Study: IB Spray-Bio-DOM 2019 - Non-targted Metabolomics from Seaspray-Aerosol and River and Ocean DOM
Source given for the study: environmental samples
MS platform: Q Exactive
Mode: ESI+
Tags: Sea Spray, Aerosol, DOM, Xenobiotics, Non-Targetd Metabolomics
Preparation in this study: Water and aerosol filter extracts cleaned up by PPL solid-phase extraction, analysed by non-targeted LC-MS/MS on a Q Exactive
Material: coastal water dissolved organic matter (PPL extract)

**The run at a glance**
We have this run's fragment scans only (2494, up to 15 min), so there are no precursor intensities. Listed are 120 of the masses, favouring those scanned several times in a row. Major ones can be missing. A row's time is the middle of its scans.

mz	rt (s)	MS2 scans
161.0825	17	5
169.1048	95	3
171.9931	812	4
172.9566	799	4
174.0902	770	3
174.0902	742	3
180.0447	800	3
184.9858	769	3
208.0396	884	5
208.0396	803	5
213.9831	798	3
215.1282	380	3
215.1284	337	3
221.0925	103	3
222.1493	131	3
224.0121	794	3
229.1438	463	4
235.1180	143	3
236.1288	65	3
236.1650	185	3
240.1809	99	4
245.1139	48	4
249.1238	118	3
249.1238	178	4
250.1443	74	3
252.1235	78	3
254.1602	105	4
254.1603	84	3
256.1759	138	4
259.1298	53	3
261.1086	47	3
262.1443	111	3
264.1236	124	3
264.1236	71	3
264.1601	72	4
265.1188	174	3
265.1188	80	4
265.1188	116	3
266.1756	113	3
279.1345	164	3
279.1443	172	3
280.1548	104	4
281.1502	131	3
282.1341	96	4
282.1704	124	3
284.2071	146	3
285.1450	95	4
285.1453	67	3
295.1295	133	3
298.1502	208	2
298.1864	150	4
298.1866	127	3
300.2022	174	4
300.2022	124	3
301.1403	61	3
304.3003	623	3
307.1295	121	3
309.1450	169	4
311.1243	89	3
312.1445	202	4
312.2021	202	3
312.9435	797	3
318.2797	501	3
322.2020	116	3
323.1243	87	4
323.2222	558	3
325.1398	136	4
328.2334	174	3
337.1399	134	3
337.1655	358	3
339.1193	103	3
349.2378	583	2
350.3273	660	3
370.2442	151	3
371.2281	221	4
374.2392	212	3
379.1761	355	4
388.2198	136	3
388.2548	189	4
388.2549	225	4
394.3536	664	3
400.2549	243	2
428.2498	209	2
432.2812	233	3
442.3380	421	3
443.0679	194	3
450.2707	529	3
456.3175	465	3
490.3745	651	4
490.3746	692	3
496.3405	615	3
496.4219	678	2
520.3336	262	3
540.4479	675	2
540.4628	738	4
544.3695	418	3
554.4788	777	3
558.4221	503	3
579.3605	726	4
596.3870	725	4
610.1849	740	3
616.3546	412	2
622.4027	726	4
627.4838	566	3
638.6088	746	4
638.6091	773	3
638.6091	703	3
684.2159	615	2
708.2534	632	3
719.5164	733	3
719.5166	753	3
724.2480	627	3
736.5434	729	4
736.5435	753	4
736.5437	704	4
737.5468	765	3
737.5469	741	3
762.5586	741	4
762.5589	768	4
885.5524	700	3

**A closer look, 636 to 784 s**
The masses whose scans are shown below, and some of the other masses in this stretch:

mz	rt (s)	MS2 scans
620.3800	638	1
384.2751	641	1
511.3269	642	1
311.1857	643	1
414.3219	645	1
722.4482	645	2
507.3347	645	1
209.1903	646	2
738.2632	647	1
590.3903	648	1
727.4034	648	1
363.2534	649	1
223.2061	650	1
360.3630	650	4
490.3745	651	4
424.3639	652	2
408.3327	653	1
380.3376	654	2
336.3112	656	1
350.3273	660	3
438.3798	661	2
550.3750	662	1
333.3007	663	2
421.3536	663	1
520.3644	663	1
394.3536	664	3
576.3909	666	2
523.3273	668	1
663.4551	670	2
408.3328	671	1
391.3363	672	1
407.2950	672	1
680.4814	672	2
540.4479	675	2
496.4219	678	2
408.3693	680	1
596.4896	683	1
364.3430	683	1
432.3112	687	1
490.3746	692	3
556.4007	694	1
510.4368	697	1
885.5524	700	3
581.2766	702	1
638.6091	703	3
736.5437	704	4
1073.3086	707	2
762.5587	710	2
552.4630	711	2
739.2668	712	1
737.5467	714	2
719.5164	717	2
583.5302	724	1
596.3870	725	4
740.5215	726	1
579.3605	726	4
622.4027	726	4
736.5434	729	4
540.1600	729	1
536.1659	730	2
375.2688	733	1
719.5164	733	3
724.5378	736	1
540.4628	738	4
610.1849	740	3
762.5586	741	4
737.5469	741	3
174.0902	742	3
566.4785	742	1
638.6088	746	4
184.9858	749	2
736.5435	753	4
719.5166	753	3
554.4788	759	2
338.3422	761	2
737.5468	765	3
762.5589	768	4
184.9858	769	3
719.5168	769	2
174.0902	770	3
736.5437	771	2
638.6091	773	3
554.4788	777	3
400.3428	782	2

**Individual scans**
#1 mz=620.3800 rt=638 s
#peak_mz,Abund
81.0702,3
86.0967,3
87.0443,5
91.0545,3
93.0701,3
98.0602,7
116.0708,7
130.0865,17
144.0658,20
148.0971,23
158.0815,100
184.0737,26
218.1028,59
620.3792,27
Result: Ranked ion formulas (unconfirmed): C34H54NO9+ 0.80. If C34H54NO9+: fragments: 218.1028 C9H16NO5+, 158.0815 C7H12NO3+, 87.0443 C4H7O2+. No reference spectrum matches.

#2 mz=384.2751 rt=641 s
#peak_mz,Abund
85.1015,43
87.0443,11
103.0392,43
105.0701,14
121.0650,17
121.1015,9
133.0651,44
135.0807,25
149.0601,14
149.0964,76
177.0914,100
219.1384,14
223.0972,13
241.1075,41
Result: Ion C21H38NO5+, likely [M+NH4]+ of C21H34O5; structure open.
Peak assignments:
- 241.1075 C12H17O5+
- 177.0914 C11H13O2+
- 149.0964 C10H13O+
- 149.0601 C9H9O2+
- 135.0807 C9H11O+
- 133.0651 C9H9O+
- 121.1015 C9H13+
- 121.0650 C8H9O+
- 105.0701 C8H9+
- 103.0392 C4H7O3+
- 87.0443 C4H7O2+
- 85.1015 C6H13+

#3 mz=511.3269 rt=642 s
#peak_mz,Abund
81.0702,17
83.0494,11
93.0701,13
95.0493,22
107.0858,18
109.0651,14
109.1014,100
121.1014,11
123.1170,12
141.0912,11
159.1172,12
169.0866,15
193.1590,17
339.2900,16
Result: Ion C28H47O8+, likely [M+H]+ of C28H46O8; structure open.
Peak assignments:
- 339.2900 C21H39O3+
- 193.1590 C13H21O+
- 169.0866 C9H13O3+
- 159.1172 C12H15+
- 141.0912 C8H13O2+
- 123.1170 C9H15+
- 121.1014 C9H13+
- 109.1014 C8H13+
- 109.0651 C7H9O+
- 107.0858 C8H11+
- 95.0493 C6H7O+
- 93.0701 C7H9+
- 83.0494 C5H7O+
- 81.0702 C6H9+

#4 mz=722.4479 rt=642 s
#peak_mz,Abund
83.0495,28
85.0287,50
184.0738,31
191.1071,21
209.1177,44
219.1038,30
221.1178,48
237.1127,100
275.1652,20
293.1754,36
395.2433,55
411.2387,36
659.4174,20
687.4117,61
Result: Neutral losses: H2O + NH3 to 687.4117. Ranked ion formulas (unconfirmed): C39H64NO11+ 0.66. If C39H64NO11+: fragments: 687.4117 C39H59O10+, 659.4174 C38H59O9+, 411.2387 C22H35O7+, 395.2433 C22H35O6+, 293.1754 C17H25O4+, 275.1652 C17H23O3+, 237.1127 C13H17O4+, 221.1178 C13H17O3+, 209.1177 C12H17O3+, 191.1071 C12H15O2+, 85.0287 C4H5O2+, 83.0495 C5H7O+. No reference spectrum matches.

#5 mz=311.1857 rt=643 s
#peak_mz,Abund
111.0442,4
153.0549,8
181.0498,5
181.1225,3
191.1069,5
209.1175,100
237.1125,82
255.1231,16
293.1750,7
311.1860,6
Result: Ion C17H27O5+, likely [M+H]+ of C17H26O5; structure open.
Peak assignments:
- 311.1860 precursor
- 293.1750 C17H25O4+ (H2O lost)
- 255.1231 C13H19O5+ (C4H8 lost)
- 237.1125 C13H17O4+ (C4H10O lost)
- 209.1175 C12H17O3+
- 191.1069 C12H15O2+
- 181.0498 C9H9O4+
- 153.0549 C8H9O3+
- 111.0442 C6H7O2+

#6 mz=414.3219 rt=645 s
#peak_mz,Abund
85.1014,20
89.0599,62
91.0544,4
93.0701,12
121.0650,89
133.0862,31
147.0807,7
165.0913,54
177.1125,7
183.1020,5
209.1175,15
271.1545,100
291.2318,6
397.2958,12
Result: Ion C23H44NO5+, likely [M+NH4]+ of C23H40O5; structure open.
Peak assignments:
- 397.2958 C23H41O5+ (NH3 lost)
- 271.1545 C14H23O5+
- 209.1175 C12H17O3+
- 183.1020 C10H15O3+
- 165.0913 C10H13O2+
- 147.0807 C10H11O+
- 121.0650 C8H9O+
- 93.0701 C7H9+
- 91.0544 C7H7+
- 85.1014 C6H13+

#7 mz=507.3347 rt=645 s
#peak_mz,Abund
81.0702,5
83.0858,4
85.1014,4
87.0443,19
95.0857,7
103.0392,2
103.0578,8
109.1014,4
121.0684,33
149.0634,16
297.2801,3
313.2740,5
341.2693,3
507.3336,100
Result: Fragments with one fitting formula: 109.1014 C8H13+, 103.0392 C4H7O3+, 95.0857 C7H11+, 87.0443 C4H7O2+, 85.1014 C6H13+, 83.0858 C6H11+, 81.0702 C6H9+. Ranked ion formulas (unconfirmed): C26H51O7S+ 0.13. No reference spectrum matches.

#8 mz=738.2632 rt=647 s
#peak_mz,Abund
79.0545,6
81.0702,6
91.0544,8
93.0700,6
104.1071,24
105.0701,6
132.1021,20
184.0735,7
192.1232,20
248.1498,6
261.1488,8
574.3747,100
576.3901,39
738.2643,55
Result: Fragments with one fitting formula: 132.1021 C6H14NO2+, 105.0701 C8H9+, 104.1071 C5H14NO+, 93.0700 C7H9+, 91.0544 C7H7+, 81.0702 C6H9+, 79.0545 C6H7+. Often a marker: 104.1071 (choline); isomers are possible. No formula scored well. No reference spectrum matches.

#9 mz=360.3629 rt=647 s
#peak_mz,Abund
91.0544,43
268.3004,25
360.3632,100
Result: [M]+ of C25H46N: Cetalkonium, CCCCCCCCCCCCCCCC[N+](C)(C)Cc1ccccc1, or an isomer much like it. Class: Benzene and substituted derivatives.
Peak assignments:
- 360.3632 precursor
- 268.3004 C18H38N+ (C7H8 lost)
- 91.0544 C7H7+

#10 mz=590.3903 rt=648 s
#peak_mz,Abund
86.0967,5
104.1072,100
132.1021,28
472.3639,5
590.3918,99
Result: Fragments with one fitting formula: 132.1021 C6H14NO2+, 104.1072 C5H14NO+, 86.0967 C5H12N+. Often a marker: 104.1072 (choline); isomers are possible. Ranked ion formulas (unconfirmed): C30H56NO10+ 0.75. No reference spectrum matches.

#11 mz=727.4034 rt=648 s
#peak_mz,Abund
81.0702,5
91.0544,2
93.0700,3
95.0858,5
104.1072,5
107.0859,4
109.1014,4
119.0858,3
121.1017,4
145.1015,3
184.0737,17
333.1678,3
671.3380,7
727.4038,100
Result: Fragments with one fitting formula: 145.1015 C11H13+, 121.1017 C9H13+, 119.0858 C9H11+, 109.1014 C8H13+, 107.0859 C8H11+, 104.1072 C5H14NO+, 95.0858 C7H11+, 93.0700 C7H9+, 91.0544 C7H7+, 81.0702 C6H9+. Often a marker: 104.1072 (choline); isomers are possible. Ranked ion formulas (unconfirmed): C36H59N2O13+ 0.10. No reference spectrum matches.

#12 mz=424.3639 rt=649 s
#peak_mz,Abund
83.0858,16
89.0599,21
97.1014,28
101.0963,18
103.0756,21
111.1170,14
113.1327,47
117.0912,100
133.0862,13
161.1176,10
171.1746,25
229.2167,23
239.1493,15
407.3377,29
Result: [M+NH4]+ of C22H46O6; probably Laureth-5, CCCCCCCCCCCCOCCOCCOCCOCCOCCO or a near isomer. Class: Organooxygen compounds.
Peak assignments:
- 407.3377 C22H47O6+ (NH3 lost)
- 239.1493 C10H23O6+
- 229.2167 C14H29O2+
- 171.1746 C11H23O+
- 161.1176 C8H17O3+
- 117.0912 C6H13O2+
- 113.1327 C8H17+
- 111.1170 C8H15+
- 103.0756 C5H11O2+
- 101.0963 C6H13O+
- 97.1014 C7H13+
- 83.0858 C6H11+
Possible structures for C22H46O6 [M+NH4]+ (probability):
- 0.25 Laureth-5, CCCCCCCCCCCCOCCOCCOCCOCCOCCO
- 0.75 other

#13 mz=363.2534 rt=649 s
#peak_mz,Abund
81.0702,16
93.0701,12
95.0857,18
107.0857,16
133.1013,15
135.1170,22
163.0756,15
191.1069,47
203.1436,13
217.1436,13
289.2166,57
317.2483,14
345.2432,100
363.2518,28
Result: Composition C22H35O4+; not identified further.
Peak assignments:
- 363.2518 precursor
- 345.2432 C22H33O3+ (H2O lost)
- 317.2483 C21H33O2+ (CH2O2 lost)
- 289.2166 C19H29O2+ (C3H6O2 lost)
- 217.1436 C11H21O4+
- 203.1436 C14H19O+
- 191.1069 C12H15O2+
- 163.0756 C10H11O2+
- 135.1170 C10H15+
- 107.0857 C8H11+
- 95.0857 C7H11+
- 93.0701 C7H9+
- 81.0702 C6H9+

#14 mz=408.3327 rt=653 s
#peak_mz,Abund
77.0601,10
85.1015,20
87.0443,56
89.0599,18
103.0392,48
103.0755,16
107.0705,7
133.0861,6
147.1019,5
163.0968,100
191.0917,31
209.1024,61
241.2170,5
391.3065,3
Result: Ion C21H46NO6+, likely [M+NH4]+ of C21H42O6; structure open.
Peak assignments:
- 209.1024 C8H17O6+
- 191.0917 C8H15O5+
- 163.0968 C7H15O4+
- 147.1019 C7H15O3+
- 107.0705 C4H11O3+
- 103.0755 C5H11O2+
- 103.0392 C4H7O3+
- 87.0443 C4H7O2+
- 85.1015 C6H13+
- 77.0601 C3H9O2+

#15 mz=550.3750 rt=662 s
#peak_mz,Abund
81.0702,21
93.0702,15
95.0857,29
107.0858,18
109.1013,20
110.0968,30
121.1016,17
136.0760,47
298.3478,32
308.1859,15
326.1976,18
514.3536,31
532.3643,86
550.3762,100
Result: Ion formula probably C31H52NO7+.
Peak assignments:
- 550.3762 precursor
- 532.3643 C31H50NO6+ (H2O lost)
- 514.3536 C31H48NO5+ (2 H2O lost)
- 326.1976 C17H28NO5+
- 308.1859 C17H26NO4+
- 298.3478 C20H44N+
- 136.0760 C8H10NO+
- 121.1016 C9H13+
- 110.0968 C7H12N+
- 109.1013 C8H13+
- 107.0858 C8H11+
- 95.0857 C7H11+
- 93.0702 C7H9+
- 81.0702 C6H9+

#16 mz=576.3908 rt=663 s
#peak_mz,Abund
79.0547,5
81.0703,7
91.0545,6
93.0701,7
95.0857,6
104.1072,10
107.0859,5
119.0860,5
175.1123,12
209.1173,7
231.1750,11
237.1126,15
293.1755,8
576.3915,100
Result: Composition C33H54NO7+; not identified further.
Peak assignments:
- 576.3915 precursor
- 293.1755 C17H25O4+
- 237.1126 C13H17O4+
- 231.1750 C16H23O+
- 209.1173 C12H17O3+
- 175.1123 C12H15O+
- 119.0860 C9H11+
- 107.0859 C8H11+
- 95.0857 C7H11+
- 93.0701 C7H9+
- 91.0545 C7H7+
- 81.0703 C6H9+
- 79.0547 C6H7+

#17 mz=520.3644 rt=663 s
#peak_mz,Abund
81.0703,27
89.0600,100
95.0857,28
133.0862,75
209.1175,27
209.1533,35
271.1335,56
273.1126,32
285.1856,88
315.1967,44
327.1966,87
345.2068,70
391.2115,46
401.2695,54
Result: Composition C30H50NO6+; not identified further.
Peak assignments:
- 401.2695 C25H37O4+
- 391.2115 C22H31O6+
- 345.2068 C21H29O4+
- 315.1967 C20H27O3+
- 285.1856 C19H25O2+
- 273.1126 C16H17O4+
- 271.1335 C17H19O3+
- 209.1533 C13H21O2+
- 209.1175 C12H17O3+
- 95.0857 C7H11+
- 81.0703 C6H9+

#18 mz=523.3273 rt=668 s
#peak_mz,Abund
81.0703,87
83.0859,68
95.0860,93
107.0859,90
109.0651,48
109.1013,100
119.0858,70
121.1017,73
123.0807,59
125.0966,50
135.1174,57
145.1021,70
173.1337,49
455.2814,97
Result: Composition C29H47O8+; not identified further.
Peak assignments:
- 173.1337 C13H17+
- 145.1021 C11H13+
- 135.1174 C10H15+
- 125.0966 C8H13O+
- 123.0807 C8H11O+
- 121.1017 C9H13+
- 119.0858 C9H11+
- 109.1013 C8H13+
- 109.0651 C7H9O+
- 107.0859 C8H11+
- 95.0860 C7H11+
- 83.0859 C6H11+
- 81.0703 C6H9+
Possible structures for C29H46O8 [M+H]+ (probability):
- 0.38 CCC(OC)C(C)C1OC1C(O)C(C)C=CC=C(C)C1OC(=O)CC(O)CCC(C)(O)C(=O)C=CC1C
- 0.62 other

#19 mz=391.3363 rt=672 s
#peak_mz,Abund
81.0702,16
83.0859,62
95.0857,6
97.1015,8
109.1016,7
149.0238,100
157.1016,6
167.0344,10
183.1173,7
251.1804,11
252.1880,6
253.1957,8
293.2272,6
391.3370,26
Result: Fragments with one fitting formula: 157.1016 C12H13+, 109.1016 C8H13+, 97.1015 C7H13+, 95.0857 C7H11+, 83.0859 C6H11+, 81.0702 C6H9+. No formula scored well. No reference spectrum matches.

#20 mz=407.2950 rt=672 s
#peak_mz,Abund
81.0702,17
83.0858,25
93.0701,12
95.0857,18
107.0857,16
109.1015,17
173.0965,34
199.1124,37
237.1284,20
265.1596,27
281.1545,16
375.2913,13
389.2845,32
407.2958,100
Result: Composition C28H39O2+; not identified further.
Peak assignments:
- 407.2958 precursor
- 389.2845 C28H37O+ (H2O lost)
- 281.1545 C19H21O2+
- 265.1596 C19H21O+
- 237.1284 C17H17O+
- 199.1124 C14H15O+
- 173.0965 C12H13O+
- 109.1015 C8H13+
- 107.0857 C8H11+
- 95.0857 C7H11+
- 93.0701 C7H9+
- 83.0858 C6H11+
- 81.0702 C6H9+

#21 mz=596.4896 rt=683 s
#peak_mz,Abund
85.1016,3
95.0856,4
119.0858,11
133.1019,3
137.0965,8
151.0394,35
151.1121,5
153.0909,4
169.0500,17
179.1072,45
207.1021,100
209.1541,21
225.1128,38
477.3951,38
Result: Ion C35H66NO6+, likely [M+NH4]+ of C35H62O6; structure open.
Peak assignments:
- 477.3951 C30H53O4+
- 225.1128 C12H17O4+
- 209.1541 C13H21O2+
- 207.1021 C12H15O3+
- 179.1072 C11H15O2+
- 169.0500 C8H9O4+
- 151.1121 C10H15O+
- 151.0394 C8H7O3+
- 137.0965 C9H13O+
- 119.0858 C9H11+

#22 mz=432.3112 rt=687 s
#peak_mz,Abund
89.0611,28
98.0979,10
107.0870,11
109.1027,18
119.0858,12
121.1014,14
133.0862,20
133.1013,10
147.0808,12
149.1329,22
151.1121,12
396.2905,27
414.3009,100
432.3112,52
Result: Ion C26H42NO4+, likely [M+H]+ of C26H41NO4; structure open.
Peak assignments:
- 432.3112 precursor
- 414.3009 C26H40NO3+ (H2O lost)
- 396.2905 C26H38NO2+ (2 H2O lost)
- 151.1121 C10H15O+
- 149.1329 C11H17+
- 147.0808 C10H11O+
- 121.1014 C9H13+
- 119.0858 C9H11+

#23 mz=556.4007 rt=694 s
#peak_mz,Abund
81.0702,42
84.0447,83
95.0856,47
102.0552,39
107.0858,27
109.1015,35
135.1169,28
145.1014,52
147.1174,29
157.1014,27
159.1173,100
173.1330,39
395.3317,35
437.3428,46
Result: Composition C34H54NO5+; not identified further.
Peak assignments:
- 437.3428 C30H45O2+
- 395.3317 C28H43O+
- 173.1330 C13H17+
- 159.1173 C12H15+
- 157.1014 C12H13+
- 147.1174 C11H15+
- 145.1014 C11H13+
- 135.1169 C10H15+
- 109.1015 C8H13+
- 107.0858 C8H11+
- 102.0552 C4H8NO2+
- 95.0856 C7H11+
- 84.0447 C4H6NO+
- 81.0702 C6H9+

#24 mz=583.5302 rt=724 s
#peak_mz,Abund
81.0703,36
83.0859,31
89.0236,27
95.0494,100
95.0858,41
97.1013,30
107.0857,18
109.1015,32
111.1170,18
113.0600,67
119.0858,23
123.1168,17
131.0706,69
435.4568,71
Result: Ion C36H71O5+, likely [M+H]+ of C36H70O5; structure open.
Peak assignments:
- 435.4568 C30H59O+
- 131.0706 C6H11O3+
- 123.1168 C9H15+
- 119.0858 C9H11+
- 113.0600 C6H9O2+
- 111.1170 C8H15+
- 109.1015 C8H13+
- 107.0857 C8H11+
- 97.1013 C7H13+
- 95.0858 C7H11+
- 95.0494 C6H7O+
- 89.0236 C3H5O3+
- 83.0859 C6H11+
- 81.0703 C6H9+
Possible structures for C36H70O5 [M+H]+ (probability):
- 0.13 CC(=O)CCCCCCCCCCCCCCCCCCCCCCCCCCC(C)OC1OC(C)C(O)CC1O (in silico)
- 0.87 other

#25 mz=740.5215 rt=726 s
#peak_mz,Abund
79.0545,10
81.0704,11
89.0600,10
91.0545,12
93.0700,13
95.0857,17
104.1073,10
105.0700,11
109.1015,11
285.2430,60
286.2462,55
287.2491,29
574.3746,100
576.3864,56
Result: Fragments with one fitting formula: 109.1015 C8H13+, 105.0700 C8H9+, 104.1073 C5H14NO+, 95.0857 C7H11+, 93.0700 C7H9+, 91.0545 C7H7+, 89.0600 C4H9O2+, 81.0704 C6H9+, 79.0545 C6H7+. No formula scored well. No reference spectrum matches.

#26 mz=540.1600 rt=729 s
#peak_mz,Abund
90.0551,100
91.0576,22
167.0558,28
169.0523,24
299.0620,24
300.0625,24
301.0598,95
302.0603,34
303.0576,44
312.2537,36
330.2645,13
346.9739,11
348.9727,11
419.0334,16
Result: Fragments with one fitting formula: 90.0551 C3H8NO2+. No formula scored well. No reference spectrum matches.

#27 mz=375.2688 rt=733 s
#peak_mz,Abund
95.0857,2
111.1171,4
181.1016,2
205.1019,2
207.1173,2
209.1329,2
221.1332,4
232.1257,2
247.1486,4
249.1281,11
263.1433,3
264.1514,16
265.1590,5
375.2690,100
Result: Ion formula probably C27H35O+.
Peak assignments:
- 375.2690 precursor
- 265.1590 C19H21O+
- 264.1514 C19H20O+•
- 263.1433 C19H19O+
- 249.1281 C18H17O+
- 247.1486 C19H19+
- 221.1332 C17H17+
- 209.1329 C16H17+
- 207.1173 C16H15+
- 205.1019 C16H13+
- 181.1016 C14H13+
- 111.1171 C8H15+
- 95.0857 C7H11+

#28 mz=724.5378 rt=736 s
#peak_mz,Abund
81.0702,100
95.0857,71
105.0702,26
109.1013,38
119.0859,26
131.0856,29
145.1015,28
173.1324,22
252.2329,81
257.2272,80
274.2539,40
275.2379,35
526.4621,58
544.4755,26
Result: Likely the lipid HexCer 35:4;O3 (C41H73NO9, [M+H]+).
Peak assignments:
- 526.4621 C35H60NO2+
- 275.2379 C19H31O+
- 274.2539 C19H32N+
- 257.2272 C19H29+
- 252.2329 C16H30NO+
- 173.1324 C13H17+
- 145.1015 C11H13+
- 131.0856 C10H11+
- 119.0859 C9H11+
- 109.1013 C8H13+
- 105.0702 C8H9+
- 95.0857 C7H11+
- 81.0702 C6H9+

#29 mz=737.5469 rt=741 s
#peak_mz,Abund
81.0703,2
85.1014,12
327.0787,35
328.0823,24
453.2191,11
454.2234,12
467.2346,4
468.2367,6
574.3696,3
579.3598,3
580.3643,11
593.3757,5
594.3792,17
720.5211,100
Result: Neutral losses: NH3 to 720.5211. Fragments with one fitting formula: 85.1014 C6H13+. No formula scored well. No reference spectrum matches.

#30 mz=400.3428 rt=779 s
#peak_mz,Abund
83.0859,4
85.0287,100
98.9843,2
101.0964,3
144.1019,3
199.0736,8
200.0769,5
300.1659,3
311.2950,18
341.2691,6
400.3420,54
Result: Level 3: CAR 16:0 | C23H45NO4 | [M+H]+. The spectrum gives chain length, not branching or attachment site.
Peak assignments:
- 400.3420 precursor
- 341.2691 C20H37O4+ (C3H9N lost)
- 311.2950 C20H39O2+ (C3H7NO2 lost)
- 85.0287 C4H5O2+

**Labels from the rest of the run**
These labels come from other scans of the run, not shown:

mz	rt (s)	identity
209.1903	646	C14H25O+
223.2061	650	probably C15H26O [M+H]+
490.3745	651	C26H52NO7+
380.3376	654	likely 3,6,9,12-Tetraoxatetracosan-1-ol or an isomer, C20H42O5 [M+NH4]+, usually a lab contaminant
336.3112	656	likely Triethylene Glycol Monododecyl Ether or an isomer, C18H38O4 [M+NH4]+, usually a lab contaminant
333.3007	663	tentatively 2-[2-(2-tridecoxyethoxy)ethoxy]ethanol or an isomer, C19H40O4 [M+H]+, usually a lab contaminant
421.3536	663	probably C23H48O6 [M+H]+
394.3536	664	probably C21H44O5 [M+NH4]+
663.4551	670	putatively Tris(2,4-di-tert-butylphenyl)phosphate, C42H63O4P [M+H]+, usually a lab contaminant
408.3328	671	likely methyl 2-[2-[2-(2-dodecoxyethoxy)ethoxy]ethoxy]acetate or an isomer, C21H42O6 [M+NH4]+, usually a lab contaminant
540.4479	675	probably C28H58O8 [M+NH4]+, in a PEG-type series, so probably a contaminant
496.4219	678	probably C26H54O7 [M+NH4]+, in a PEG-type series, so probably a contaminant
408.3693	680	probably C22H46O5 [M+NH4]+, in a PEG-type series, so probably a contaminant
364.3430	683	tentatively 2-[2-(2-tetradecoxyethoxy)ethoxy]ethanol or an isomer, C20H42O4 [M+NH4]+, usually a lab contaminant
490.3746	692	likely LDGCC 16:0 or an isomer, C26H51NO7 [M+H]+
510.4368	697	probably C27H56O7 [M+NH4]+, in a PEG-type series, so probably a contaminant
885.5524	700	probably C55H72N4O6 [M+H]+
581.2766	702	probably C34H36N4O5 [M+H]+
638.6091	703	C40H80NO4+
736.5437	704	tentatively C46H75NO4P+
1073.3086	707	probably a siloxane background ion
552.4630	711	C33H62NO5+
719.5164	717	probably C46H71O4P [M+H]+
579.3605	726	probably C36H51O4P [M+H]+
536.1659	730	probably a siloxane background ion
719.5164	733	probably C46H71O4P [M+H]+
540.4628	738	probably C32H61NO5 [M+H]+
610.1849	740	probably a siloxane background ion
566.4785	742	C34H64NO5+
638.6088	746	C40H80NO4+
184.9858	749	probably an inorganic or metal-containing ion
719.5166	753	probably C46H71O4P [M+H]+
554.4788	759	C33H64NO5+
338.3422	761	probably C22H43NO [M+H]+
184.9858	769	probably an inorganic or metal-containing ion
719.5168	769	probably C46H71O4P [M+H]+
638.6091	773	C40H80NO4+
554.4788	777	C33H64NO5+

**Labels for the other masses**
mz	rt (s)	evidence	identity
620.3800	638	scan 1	not assigned
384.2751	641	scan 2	probably C21H34O5 [M+NH4]+
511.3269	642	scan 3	probably C28H46O8 [M+H]+
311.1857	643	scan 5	probably C17H26O5 [M+H]+
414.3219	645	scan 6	probably C23H40O5 [M+NH4]+
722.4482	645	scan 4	not assigned
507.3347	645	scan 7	not assigned
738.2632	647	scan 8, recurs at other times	not assigned (perhaps background, or a peak's tail)
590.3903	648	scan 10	not assigned
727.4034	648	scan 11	not assigned
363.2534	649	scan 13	C22H35O4+
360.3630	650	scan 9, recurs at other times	Cetalkonium or an isomer, C25H46N [M]+, usually a lab contaminant (perhaps background, or a peak's tail)
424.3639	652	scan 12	likely Laureth-5 or an isomer, C22H46O6 [M+NH4]+, usually a lab contaminant
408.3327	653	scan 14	probably C21H42O6 [M+NH4]+
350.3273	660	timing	probably [M+NH4]+ of the molecule that gives 333.3007 (tentatively 2-[2-(2-tridecoxyethoxy)ethoxy]ethanol or an isomer), usually a lab contaminant
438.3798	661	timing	probably [M+NH4]+ of the molecule that gives 421.3536 (C23H48O6)
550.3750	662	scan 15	tentatively C31H52NO7+
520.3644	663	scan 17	C30H50NO6+
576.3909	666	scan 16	C33H54NO7+
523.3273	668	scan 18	C29H47O8+
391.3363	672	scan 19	not assigned
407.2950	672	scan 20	C28H39O2+
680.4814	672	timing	probably [M+NH4]+ of the molecule that gives 663.4551 (putatively Tris(2,4-di-tert-butylphenyl)phosphate), usually a lab contaminant
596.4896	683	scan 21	probably C35H62O6 [M+NH4]+
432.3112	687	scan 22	probably C26H41NO4 [M+H]+
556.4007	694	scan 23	C34H54NO5+
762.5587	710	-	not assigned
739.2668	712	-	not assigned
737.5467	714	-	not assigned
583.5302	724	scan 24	probably C36H70O5 [M+H]+
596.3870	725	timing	probably [M+NH4]+ of the molecule that gives 579.3605 (C36H51O4P)
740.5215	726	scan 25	not assigned
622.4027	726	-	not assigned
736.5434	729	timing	probably [M+NH4]+ of the molecule that gives 719.5164 (C46H71O4P)
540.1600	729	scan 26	not assigned
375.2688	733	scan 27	tentatively C27H35O+
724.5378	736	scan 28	likely HexCer 35:4;O3, C41H73NO9 [M+H]+
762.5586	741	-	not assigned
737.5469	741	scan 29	not assigned
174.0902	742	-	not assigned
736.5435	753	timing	probably [M+NH4]+ of the molecule that gives 719.5166 (C46H71O4P)
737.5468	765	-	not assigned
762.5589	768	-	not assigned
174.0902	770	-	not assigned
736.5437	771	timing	probably [M+NH4]+ of the molecule that gives 719.5168 (C46H71O4P)
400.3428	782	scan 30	CAR 16:0, C23H45NO4 [M+H]+

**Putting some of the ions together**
- At 663 s, 2 masses probably come from one molecule, tentatively 2-[2-(2-tridecoxyethoxy)ethoxy]ethanol or an isomer (C19H40O4), usually a lab contaminant: 333.3007 [M+H]+ and 350.3273 [M+NH4]+.
- At 663 s, 2 masses probably come from one molecule, C23H48O6: 421.3536 [M+H]+ and 438.3798 [M+NH4]+.
- At 670 s, 2 masses probably come from one molecule, putatively Tris(2,4-di-tert-butylphenyl)phosphate (C42H63O4P), usually a lab contaminant: 663.4551 [M+H]+ and 680.4814 [M+NH4]+.
- At 726 s, 2 masses probably come from one molecule, C36H51O4P: 579.3605 [M+H]+ and 596.3870 [M+NH4]+.
- At 733 s, 2 masses probably come from one molecule, C46H71O4P: 719.5164 [M+H]+ and 736.5434 [M+NH4]+.
- At 753 s, 2 masses probably come from one molecule, C46H71O4P: 719.5166 [M+H]+ and 736.5435 [M+NH4]+.
- At 769 s, 2 masses probably come from one molecule, C46H71O4P: 719.5168 [M+H]+ and 736.5437 [M+NH4]+.